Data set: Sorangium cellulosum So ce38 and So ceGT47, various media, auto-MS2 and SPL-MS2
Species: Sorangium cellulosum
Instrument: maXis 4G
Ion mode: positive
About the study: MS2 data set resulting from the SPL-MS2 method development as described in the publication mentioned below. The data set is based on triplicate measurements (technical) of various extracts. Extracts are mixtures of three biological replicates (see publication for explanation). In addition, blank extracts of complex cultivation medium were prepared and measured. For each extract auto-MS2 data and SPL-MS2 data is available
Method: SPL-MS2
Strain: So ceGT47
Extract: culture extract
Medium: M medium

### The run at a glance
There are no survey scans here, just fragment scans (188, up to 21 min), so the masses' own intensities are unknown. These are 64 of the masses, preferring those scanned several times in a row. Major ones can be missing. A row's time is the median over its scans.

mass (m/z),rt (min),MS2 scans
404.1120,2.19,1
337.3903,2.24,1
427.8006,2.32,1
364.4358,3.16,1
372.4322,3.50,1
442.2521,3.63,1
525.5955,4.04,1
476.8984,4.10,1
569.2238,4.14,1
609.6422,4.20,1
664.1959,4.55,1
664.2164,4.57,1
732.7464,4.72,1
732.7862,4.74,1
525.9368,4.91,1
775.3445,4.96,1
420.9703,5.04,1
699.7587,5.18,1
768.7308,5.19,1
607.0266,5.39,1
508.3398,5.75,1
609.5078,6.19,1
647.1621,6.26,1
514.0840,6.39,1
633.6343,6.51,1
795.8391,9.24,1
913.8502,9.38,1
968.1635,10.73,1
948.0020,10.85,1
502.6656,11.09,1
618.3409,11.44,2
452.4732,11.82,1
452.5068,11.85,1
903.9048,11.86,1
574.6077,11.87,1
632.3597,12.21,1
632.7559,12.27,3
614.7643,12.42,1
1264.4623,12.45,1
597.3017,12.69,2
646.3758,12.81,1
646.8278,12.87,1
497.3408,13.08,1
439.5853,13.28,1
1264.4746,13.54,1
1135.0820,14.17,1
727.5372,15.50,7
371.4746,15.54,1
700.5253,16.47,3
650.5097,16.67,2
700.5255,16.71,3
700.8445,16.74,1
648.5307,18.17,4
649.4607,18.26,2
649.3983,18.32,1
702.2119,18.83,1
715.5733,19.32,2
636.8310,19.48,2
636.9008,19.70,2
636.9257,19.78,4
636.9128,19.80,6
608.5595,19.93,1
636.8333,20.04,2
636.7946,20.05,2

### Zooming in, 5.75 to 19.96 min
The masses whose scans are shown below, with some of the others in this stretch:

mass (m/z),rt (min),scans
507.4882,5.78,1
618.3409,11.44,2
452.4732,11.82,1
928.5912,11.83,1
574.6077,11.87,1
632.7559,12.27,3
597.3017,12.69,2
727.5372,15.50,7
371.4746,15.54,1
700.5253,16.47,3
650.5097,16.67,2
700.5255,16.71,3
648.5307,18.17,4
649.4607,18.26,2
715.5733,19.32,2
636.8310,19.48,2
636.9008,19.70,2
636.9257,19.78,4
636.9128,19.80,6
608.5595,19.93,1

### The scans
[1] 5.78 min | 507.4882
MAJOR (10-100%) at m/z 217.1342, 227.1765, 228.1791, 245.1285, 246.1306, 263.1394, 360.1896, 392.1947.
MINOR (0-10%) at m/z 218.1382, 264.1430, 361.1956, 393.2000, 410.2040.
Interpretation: Ranked ion formulas (unconfirmed): C32H63N2O2+, score 0.44.

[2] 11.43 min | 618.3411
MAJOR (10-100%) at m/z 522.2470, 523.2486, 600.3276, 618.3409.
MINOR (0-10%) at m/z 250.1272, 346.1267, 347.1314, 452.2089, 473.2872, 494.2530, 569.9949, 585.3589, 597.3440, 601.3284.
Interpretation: Ranked ion formulas (unconfirmed): C37H48NO7+, score 0.82; C35H49NNaO7+, score 0.15. If C37H48NO7+: fragments: 600.3276 C37H46NO6+, 522.2470 C30H36NO7+, 494.2530 C29H36NO6+, 452.2089 C26H30NO6+, 346.1267 C18H20NO6+, 250.1272 C10H20NO6+.

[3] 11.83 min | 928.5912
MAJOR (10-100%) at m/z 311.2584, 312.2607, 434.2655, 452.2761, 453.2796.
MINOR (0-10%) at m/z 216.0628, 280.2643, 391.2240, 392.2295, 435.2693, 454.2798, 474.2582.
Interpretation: Tentative composition C49H87NO13P+. Confidence 0.51.
Assigned peaks: 311.2584 C19H35O3+; 280.2643 C18H34NO+; 216.0628 C5H15NO6P+

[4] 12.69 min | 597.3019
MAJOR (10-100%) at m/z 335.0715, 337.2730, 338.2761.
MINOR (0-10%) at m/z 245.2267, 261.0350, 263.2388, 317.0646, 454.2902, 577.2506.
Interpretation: A weak lead: LPI 18:2, C27H49O12P, [M+H]+. Confidence 0.64.
Assigned peaks: 337.2730 C21H37O3+; 335.0715 C9H20O11P+; 263.2388 C18H31O+; 245.2267 C18H29+

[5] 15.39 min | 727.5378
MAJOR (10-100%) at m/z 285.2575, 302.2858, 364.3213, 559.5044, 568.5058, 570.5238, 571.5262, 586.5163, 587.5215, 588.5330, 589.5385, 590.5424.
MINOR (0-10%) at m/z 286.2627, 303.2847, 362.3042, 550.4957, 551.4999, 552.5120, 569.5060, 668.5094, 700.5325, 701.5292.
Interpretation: C40H76N2O7P+; most likely C40H75N2O7P as [M+H]+. No structure assigned. Confidence 0.74.
Assigned peaks: 700.5325 C39H75NO7P+ (HCN lost); 588.5330 C38H70NO3+; 570.5238 C38H68NO2+; 552.5120 C38H66NO+; 551.4999 C35H67O4+; 364.3213 C23H42NO2+; 362.3042 C23H40NO2+; 302.2858 C21H36N+; 285.2575 C21H33+

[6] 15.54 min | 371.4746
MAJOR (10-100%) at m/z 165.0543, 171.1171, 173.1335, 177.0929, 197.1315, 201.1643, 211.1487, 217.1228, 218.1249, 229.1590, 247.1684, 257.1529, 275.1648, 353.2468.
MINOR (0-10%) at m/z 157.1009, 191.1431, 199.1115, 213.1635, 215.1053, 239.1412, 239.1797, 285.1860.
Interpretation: Low-mass fragments fit 171.1171 C13H15+, 157.1009 C12H13+.

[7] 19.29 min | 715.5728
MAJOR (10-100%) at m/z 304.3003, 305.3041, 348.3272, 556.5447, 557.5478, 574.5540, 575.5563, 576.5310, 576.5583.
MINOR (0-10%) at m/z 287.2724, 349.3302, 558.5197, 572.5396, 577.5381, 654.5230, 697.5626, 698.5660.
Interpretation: A weak lead: PE-Cer 38:2;O2, C40H79N2O6P, [M+H]+. Confidence 0.53.
Assigned peaks: 697.5626 C40H78N2O5P+ (H2O lost); 654.5230 C38H73NO5P+ (C2H7NO lost); 576.5310 C37H70NO3+; 574.5540 C38H72NO2+; 572.5396 C38H70NO2+; 556.5447 C38H70NO+; 348.3272 C23H42NO+; 304.3003 C21H38N+; 287.2724 C21H35+

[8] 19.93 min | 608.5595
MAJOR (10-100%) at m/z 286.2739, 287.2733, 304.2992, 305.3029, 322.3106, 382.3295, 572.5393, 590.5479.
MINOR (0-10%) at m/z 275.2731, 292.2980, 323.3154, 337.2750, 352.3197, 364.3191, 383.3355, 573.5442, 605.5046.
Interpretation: Probably Cer 38:2;O3, C38H73NO4, as [M+H]+. Confidence 0.89.
Assigned peaks: 590.5479 C38H72NO3+ (H2O lost); 572.5393 C38H70NO2+ (2 H2O lost); 382.3295 C23H44NO3+; 364.3191 C23H42NO2+; 352.3197 C22H42NO2+; 337.2750 C21H37O3+; 322.3106 C21H40NO+; 304.2992 C21H38N+; 292.2980 C20H38N+; 287.2733 C21H35+; 286.2739 C17H36NO2+; 275.2731 C20H35+

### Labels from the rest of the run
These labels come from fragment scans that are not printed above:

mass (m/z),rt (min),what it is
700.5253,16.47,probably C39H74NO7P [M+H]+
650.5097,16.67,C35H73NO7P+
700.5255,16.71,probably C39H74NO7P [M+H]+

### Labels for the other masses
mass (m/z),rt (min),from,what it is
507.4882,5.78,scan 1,no label
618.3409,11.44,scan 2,no label
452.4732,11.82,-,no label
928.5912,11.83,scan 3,tentatively C49H87NO13P+
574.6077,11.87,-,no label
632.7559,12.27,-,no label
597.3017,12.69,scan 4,"tentatively LPI 18:2, C27H49O12P [M+H]+"
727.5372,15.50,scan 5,probably C40H75N2O7P [M+H]+
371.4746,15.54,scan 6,no label
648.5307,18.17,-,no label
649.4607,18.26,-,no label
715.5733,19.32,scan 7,"tentatively PE-Cer 38:2;O2, C40H79N2O6P [M+H]+"
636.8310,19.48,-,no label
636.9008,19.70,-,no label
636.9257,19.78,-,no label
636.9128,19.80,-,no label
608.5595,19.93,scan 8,"likely Cer 38:2;O3, C38H73NO4 [M+H]+"